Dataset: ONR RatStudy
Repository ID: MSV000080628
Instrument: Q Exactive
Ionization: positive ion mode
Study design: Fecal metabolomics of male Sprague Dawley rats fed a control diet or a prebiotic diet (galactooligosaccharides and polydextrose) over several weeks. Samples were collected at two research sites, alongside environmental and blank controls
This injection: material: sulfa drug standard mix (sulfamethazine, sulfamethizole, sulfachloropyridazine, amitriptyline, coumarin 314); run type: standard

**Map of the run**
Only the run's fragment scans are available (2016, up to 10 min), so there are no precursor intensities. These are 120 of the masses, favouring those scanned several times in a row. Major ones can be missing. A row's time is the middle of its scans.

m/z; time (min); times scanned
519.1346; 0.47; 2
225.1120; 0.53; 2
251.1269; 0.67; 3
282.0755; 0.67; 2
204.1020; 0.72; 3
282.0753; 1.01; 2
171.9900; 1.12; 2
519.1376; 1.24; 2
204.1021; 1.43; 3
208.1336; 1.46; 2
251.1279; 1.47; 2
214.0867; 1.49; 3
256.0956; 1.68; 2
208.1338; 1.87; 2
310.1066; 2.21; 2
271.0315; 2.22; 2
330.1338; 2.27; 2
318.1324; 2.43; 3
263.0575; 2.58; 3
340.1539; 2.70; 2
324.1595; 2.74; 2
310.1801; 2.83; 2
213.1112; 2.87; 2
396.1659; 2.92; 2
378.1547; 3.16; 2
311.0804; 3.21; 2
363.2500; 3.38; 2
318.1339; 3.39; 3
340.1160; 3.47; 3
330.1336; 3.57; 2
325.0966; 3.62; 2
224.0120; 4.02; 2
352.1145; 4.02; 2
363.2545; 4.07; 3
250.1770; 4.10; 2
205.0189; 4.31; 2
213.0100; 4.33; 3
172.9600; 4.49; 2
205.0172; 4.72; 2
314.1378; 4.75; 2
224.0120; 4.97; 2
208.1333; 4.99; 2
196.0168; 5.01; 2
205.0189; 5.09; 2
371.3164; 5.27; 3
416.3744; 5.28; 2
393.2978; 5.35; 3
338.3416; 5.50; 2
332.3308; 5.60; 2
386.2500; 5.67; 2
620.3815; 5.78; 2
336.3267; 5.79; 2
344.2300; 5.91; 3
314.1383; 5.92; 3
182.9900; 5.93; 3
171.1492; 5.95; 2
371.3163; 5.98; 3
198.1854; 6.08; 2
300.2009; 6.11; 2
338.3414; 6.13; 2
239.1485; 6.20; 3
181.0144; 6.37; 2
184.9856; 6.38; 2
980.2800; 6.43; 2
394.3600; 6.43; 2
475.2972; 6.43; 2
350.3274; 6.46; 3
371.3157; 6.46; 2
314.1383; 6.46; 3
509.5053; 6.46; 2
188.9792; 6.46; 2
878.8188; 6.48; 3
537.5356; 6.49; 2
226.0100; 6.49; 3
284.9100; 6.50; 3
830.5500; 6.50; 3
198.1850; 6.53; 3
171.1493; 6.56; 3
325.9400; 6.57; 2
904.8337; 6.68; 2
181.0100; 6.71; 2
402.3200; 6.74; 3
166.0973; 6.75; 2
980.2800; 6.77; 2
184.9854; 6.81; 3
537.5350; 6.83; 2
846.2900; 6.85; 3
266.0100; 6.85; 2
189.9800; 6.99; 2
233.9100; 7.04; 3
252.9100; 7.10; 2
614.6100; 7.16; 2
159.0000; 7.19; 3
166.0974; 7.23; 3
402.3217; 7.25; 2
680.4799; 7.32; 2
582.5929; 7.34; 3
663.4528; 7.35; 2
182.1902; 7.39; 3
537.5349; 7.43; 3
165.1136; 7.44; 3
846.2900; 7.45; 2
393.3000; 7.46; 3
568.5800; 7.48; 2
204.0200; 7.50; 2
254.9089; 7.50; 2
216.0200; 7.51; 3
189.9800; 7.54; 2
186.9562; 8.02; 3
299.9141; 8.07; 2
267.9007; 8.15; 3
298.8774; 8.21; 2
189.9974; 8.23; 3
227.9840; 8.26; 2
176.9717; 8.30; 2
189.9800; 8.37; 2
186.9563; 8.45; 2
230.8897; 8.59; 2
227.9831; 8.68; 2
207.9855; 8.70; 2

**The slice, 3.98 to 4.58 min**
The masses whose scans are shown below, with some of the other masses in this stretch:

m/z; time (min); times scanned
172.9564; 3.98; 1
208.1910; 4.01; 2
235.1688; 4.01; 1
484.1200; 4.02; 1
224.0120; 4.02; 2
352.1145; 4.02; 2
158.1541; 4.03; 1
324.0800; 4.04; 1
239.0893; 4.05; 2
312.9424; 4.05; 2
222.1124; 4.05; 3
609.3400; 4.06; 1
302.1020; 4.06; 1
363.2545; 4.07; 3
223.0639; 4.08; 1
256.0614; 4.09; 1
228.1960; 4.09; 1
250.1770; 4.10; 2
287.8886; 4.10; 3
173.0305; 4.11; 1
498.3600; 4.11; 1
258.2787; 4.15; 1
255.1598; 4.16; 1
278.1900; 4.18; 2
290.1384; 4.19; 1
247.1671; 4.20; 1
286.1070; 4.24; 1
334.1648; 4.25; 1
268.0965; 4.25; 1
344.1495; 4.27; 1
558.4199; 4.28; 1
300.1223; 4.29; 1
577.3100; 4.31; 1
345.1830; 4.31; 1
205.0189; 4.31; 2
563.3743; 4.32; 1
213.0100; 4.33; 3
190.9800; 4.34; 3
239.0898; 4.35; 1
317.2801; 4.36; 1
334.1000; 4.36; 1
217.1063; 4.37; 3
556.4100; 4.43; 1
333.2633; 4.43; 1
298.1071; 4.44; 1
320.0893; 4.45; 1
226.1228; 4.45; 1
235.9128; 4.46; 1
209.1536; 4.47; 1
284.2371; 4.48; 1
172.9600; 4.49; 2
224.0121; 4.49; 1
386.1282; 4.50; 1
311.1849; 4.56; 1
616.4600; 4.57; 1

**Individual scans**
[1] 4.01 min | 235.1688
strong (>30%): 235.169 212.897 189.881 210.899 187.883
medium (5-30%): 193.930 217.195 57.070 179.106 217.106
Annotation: Ion formula C15H23O2+; adduct and structure open. A better scan would help confirm this. Much of the strong signal is not assigned to this ion.

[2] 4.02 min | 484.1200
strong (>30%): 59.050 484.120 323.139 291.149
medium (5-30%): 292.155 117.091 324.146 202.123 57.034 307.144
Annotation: Low-mass fragments fit 59.050 C3H7O+, 57.034 C3H5O+. Formula candidates: C22H23NNaO10+, score 0.24; C19H22N3O12+, score 0.09.

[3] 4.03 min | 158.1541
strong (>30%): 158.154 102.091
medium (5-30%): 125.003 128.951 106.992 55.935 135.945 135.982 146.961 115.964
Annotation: C9H20NO+; most likely C9H19NO as [M+H]+. No structure assigned.

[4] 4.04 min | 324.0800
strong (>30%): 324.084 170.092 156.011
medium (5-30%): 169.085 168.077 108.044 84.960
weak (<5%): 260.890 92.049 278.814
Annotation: Formula candidates: C17H14N3O2S+, score 0.57. The first would be C17H13N3O2S as [M+H]+. Assuming C17H14N3O2S+: assigned ions: 156.011 C6H6NO2S+, 108.044 C6H6NO+, 92.049 C6H6N+.

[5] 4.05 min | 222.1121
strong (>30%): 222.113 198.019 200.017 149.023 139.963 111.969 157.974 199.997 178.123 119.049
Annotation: Tentative composition C12H16NO3+. Much of the strong signal is not assigned to this ion.

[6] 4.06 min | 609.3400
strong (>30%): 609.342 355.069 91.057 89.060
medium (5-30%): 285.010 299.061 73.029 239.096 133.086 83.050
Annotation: Ion formula C34H50NaO8+; adduct and structure open. Another ion of the same compound would help confirm this.

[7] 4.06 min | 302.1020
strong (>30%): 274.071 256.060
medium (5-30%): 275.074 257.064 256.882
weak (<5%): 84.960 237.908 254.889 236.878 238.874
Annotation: Tentative composition C16H16NO5+. (p = 0.82).
Assigned peaks: 256.060 = C14H10NO4+ (C2H6O lost); 274.071 = C14H12NO5+ (C2H4 lost)
Candidates for C16H15NO5 [M+H]+, with the chance of each: CCOC(=O)c1cn2c(cc1=O)-c1cc(O)c(O)cc1CC2, p=0.07; CCOC(=O)c1cn2c3c(cc(OC)cc3c1=O)C(=O)CC2, p=0.07; not listed, p=0.86

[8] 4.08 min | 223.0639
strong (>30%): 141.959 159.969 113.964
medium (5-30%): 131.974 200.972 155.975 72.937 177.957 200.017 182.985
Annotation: Likely inorganic or metal-containing ion. (p = 0.80)

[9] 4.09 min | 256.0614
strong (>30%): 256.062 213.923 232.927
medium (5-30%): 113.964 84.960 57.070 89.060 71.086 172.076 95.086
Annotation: Low-mass fragments fit 89.060 C4H9O2+.

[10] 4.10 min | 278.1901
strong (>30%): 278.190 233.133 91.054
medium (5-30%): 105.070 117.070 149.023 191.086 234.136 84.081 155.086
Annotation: Ion formula C20H24N+; adduct and structure open. (p = 1.00). Class: Dibenzocycloheptenes.
Assigned peaks: 84.081 = C5H10N+; 91.054 = C7H7+; 105.070 = C8H9+; 117.070 = C9H9+; 155.086 = C12H11+; 191.086 = C15H11+ (C5H13N lost); 233.133 = C18H17+ (C2H7N lost); 278.190 = precursor

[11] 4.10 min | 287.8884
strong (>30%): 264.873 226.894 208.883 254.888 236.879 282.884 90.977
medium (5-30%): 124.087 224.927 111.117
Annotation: Likely inorganic or metal-containing ion. (p = 0.80)

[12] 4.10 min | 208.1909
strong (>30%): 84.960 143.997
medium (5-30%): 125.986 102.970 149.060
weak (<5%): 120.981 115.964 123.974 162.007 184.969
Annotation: Tentative composition C10H26NO3+. This spectrum alone may not be enough to confirm it. Much of the strong signal is not assigned to this ion.

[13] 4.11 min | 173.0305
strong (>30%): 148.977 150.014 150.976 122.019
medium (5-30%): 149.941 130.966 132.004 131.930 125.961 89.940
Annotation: Likely inorganic or metal-containing ion. (p = 0.80)

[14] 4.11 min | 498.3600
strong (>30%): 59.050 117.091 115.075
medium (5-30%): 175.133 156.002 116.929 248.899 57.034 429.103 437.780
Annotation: C24H52NO9+; most likely C24H48O9 as [M+NH4]+. No structure assigned. (p = 0.86).
Assigned peaks: 57.034 = C3H5O+; 59.050 = C3H7O+; 115.075 = C6H11O2+; 117.091 = C6H13O2+; 175.133 = C9H19O3+

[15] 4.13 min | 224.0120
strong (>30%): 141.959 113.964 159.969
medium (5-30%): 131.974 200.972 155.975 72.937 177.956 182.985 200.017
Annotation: Likely inorganic or metal-containing ion. (p = 0.80)

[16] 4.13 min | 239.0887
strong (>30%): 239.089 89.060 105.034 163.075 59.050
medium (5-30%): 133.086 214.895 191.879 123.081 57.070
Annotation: Ion formula C10H16NaO5+; adduct and structure open. Another ion of the same compound would help confirm this. (p = 0.96).
Assigned peaks: 57.070 = C4H9+; 59.050 = C3H7O+; 89.060 = C4H9O2+; 105.034 = C7H5O+; 123.081 = C8H11O+; 133.086 = C6H13O3+; 163.075 = C10H11O2+; 239.089 = precursor

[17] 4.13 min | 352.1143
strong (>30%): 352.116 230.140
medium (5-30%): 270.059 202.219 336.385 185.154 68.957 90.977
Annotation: Ion formula C18H19NNaO5+; adduct and structure open. Another ion of the same compound would help confirm this.

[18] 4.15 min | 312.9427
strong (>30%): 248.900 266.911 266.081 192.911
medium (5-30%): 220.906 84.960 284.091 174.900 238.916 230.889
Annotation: Likely inorganic or metal-containing ion. (p = 0.80)

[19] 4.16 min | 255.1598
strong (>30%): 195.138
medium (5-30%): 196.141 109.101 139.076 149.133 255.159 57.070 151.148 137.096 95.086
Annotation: C14H23O4+; most likely C14H22O4 as [M+H]+. No structure assigned. (p = 0.90).
Assigned peaks: 57.070 = C4H9+; 95.086 = C7H11+; 109.101 = C8H13+; 137.096 = C9H13O+; 139.076 = C8H11O2+; 149.133 = C11H17+; 151.148 = C11H19+; 195.138 = C12H19O2+ (C2H4O2 lost); 255.159 = precursor

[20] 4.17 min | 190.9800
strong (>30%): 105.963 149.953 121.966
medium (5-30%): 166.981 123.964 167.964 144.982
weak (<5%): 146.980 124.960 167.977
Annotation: Likely inorganic or metal-containing ion. (p = 0.80)

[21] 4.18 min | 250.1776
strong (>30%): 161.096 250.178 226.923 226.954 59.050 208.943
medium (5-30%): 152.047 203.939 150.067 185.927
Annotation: Ion formula C13H25NNaO2+; adduct and structure open. Another ion of the same compound would help confirm this. Much of the strong signal is not assigned to this ion.

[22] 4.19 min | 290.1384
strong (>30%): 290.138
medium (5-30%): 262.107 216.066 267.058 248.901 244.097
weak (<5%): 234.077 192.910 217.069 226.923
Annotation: C16H20NO4+; most likely C16H19NO4 as [M+H]+. No structure assigned. (p = 0.79).
Assigned peaks: 216.066 = C12H10NO3+ (C4H10O lost); 234.077 = C12H12NO4+ (C4H8 lost); 244.097 = C14H14NO3+ (C2H6O lost); 262.107 = C14H16NO4+ (C2H4 lost); 290.138 = precursor
Candidates for C16H19NO4 [M+H]+, with the chance of each: ethyl 7-(diethylamino)-2-oxochromene-3-carboxylate, CCOC(=O)c1cc2ccc(N(CC)CC)cc2oc1=O, p=0.21; not listed, p=0.79

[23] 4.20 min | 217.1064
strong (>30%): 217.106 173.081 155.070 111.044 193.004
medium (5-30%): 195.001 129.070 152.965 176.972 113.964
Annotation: Ion formula C10H17O5+; adduct and structure open. (p = 0.99).
Assigned peaks: 111.044 = C6H7O2+; 155.070 = C8H11O3+ (C2H6O2 lost); 173.081 = C8H13O4+ (C2H4O lost); 217.106 = precursor

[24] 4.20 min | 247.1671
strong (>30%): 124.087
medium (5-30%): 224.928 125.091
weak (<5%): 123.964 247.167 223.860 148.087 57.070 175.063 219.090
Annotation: Tentative composition C12H19N6+. (p = 0.57).
Assigned peaks: 124.087 = C6H10N3+; 247.167 = precursor

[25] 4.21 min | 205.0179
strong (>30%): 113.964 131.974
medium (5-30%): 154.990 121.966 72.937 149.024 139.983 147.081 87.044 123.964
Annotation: Likely inorganic or metal-containing ion. (p = 0.80)

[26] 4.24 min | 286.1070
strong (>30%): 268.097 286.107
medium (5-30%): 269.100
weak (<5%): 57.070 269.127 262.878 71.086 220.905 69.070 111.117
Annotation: Ion formula C16H16NO4+; adduct and structure open. (p = 0.99).
Assigned peaks: 268.097 = C16H14NO3+ (H2O lost); 286.107 = precursor

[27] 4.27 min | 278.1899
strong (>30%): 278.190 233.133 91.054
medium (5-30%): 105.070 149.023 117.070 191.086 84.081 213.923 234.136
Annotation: Ion formula C20H24N+; adduct and structure open. (p = 1.00).
Assigned peaks: 84.081 = C5H10N+; 91.054 = C7H7+; 105.070 = C8H9+; 117.070 = C9H9+; 191.086 = C15H11+ (C5H13N lost); 233.133 = C18H17+ (C2H7N lost); 278.190 = precursor

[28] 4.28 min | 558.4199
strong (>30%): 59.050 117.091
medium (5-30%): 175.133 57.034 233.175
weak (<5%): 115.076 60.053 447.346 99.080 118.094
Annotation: [M+NH4]+ of C27H56O10: PPG (9), CC(O)COC(C)COC(C)COC(C)COC(C)COC(C)COC(C)COC(C)COC(C)CO. (p = 0.97).
Assigned peaks: 57.034 = C3H5O+; 59.050 = C3H7O+; 115.076 = C6H11O2+; 117.091 = C6H13O2+; 175.133 = C9H19O3+; 233.175 = C12H25O4+
Candidates for C27H56O10 [M+NH4]+, with the chance of each: PPG (9), CC(O)COC(C)COC(C)COC(C)COC(C)COC(C)COC(C)COC(C)COC(C)CO, p=0.97; not listed, p=0.03

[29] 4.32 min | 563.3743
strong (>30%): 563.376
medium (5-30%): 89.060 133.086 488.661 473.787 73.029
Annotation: Appears at about the same time as scan 28, and the two masses fit one molecule, C27H56O10, as [M+NH4]+ there and [M+Na]+ here. Likely PPG (9), CC(O)COC(C)COC(C)COC(C)COC(C)COC(C)COC(C)COC(C)COC(C)CO (C27H56O10, [M+Na]+). Another ion of the same compound would help confirm this. (p = 0.79).
Assigned peaks: 73.029 = C3H5O2+; 89.060 = C4H9O2+ (*COC(C)CO); 133.086 = C6H13O3+; 563.376 = precursor

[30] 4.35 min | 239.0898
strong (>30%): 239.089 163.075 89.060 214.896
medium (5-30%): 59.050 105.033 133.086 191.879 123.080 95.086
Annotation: Ion formula C10H16NaO5+; adduct and structure open. Another ion of the same compound would help confirm this. (p = 0.97).
Assigned peaks: 59.050 = C3H7O+; 89.060 = C4H9O2+; 95.086 = C7H11+; 105.033 = C7H5O+; 123.080 = C8H11O+; 133.086 = C6H13O3+; 163.075 = C10H11O2+; 239.089 = precursor

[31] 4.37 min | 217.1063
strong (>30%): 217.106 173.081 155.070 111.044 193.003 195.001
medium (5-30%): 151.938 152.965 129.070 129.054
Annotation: Ion formula C10H17O5+; adduct and structure open. (p = 0.99).
Assigned peaks: 111.044 = C6H7O2+; 129.054 = C6H9O3+ (C4H8O2 lost); 155.070 = C8H11O3+ (C2H6O2 lost); 173.081 = C8H13O4+ (C2H4O lost); 217.106 = precursor

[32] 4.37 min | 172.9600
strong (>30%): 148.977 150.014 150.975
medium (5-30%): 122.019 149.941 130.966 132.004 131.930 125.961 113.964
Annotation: Likely inorganic or metal-containing ion. (p = 0.80)

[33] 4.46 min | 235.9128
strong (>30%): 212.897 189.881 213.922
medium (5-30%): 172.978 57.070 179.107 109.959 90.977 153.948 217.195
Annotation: Likely inorganic or metal-containing ion. (p = 0.80)

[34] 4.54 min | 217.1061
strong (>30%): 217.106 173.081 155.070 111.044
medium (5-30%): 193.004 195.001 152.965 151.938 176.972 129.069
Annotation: Ion formula C10H17O5+; adduct and structure open. (p = 0.99).
Assigned peaks: 111.044 = C6H7O2+; 155.070 = C8H11O3+ (C2H6O2 lost); 173.081 = C8H13O4+ (C2H4O lost); 217.106 = precursor

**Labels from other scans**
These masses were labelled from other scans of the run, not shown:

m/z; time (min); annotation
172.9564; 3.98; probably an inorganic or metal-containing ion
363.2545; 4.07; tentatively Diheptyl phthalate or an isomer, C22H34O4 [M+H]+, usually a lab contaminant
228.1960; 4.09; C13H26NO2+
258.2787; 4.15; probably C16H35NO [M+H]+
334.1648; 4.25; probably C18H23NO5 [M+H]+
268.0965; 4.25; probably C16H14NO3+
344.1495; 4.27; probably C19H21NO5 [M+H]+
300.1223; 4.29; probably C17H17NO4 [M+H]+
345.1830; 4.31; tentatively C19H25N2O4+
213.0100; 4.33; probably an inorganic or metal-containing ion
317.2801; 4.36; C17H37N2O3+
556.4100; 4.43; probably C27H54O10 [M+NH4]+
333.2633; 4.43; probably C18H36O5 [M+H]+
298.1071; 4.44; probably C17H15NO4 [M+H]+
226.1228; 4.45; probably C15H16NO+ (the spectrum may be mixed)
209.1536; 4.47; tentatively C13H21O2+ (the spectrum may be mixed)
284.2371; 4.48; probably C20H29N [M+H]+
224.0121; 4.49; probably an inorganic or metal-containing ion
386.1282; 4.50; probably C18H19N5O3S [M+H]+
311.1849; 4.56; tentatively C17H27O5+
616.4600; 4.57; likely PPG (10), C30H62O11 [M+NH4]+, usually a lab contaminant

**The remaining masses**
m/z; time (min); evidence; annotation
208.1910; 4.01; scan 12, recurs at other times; tentatively C10H26NO3+ (the spectrum may be mixed) (perhaps background, or a peak's tail)
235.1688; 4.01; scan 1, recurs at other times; probably C15H23O2+ (the spectrum may be mixed) (perhaps background, or a peak's tail)
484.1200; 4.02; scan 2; not assigned
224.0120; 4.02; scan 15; probably an inorganic or metal-containing ion
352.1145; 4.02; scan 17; probably C18H19NNaO5+
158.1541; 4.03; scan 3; probably C9H19NO [M+H]+
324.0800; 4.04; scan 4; not assigned
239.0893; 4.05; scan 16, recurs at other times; probably C10H16NaO5+ (perhaps background, or a peak's tail)
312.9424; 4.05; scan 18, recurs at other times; probably an inorganic or metal-containing ion (perhaps background, or a peak's tail)
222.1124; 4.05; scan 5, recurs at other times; tentatively C12H16NO3+ (the spectrum may be mixed) (perhaps background, or a peak's tail)
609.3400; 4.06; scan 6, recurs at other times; probably C34H50NaO8+ (perhaps background, or a peak's tail)
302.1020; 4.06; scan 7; tentatively C16H16NO5+
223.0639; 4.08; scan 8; probably an inorganic or metal-containing ion
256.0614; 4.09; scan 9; not assigned
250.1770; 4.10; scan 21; probably C13H25NNaO2+ (the spectrum may be mixed)
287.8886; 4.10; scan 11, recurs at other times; probably an inorganic or metal-containing ion (perhaps background, or a peak's tail)
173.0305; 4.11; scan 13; probably an inorganic or metal-containing ion
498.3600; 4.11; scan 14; probably C24H48O9 [M+NH4]+
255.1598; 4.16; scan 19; probably C14H22O4 [M+H]+
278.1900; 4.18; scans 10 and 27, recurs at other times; C20H24N+ (perhaps background, or a peak's tail)
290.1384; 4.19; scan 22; probably C16H19NO4 [M+H]+
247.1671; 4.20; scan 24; tentatively C12H19N6+
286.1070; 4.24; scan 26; C16H16NO4+
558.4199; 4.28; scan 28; PPG (9), C27H56O10 [M+NH4]+, usually a lab contaminant
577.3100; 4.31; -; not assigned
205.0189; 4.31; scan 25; probably an inorganic or metal-containing ion
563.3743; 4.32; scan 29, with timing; probably [M+Na]+ of the molecule that gives 558.4199 (PPG (9)), usually a lab contaminant
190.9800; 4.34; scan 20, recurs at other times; probably an inorganic or metal-containing ion (perhaps background, or a peak's tail)
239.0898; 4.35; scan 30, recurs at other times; probably C10H16NaO5+ (perhaps background, or a peak's tail)
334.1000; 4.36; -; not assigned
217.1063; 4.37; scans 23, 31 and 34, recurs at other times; C10H17O5+ (perhaps background, or a peak's tail)
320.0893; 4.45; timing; probably [M+Na]+ of the molecule that gives 298.1071 (C17H15NO4)
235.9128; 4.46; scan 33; probably an inorganic or metal-containing ion
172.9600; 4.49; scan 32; probably an inorganic or metal-containing ion

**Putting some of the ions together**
- At 4.28 min, 2 masses probably come from one molecule, PPG (9) (C27H56O10), usually a lab contaminant: 558.4199 [M+NH4]+ and 563.3743 [M+Na]+.
- At 4.44 min, 2 masses probably come from one molecule, C17H15NO4: 298.1071 [M+H]+ and 320.0893 [M+Na]+.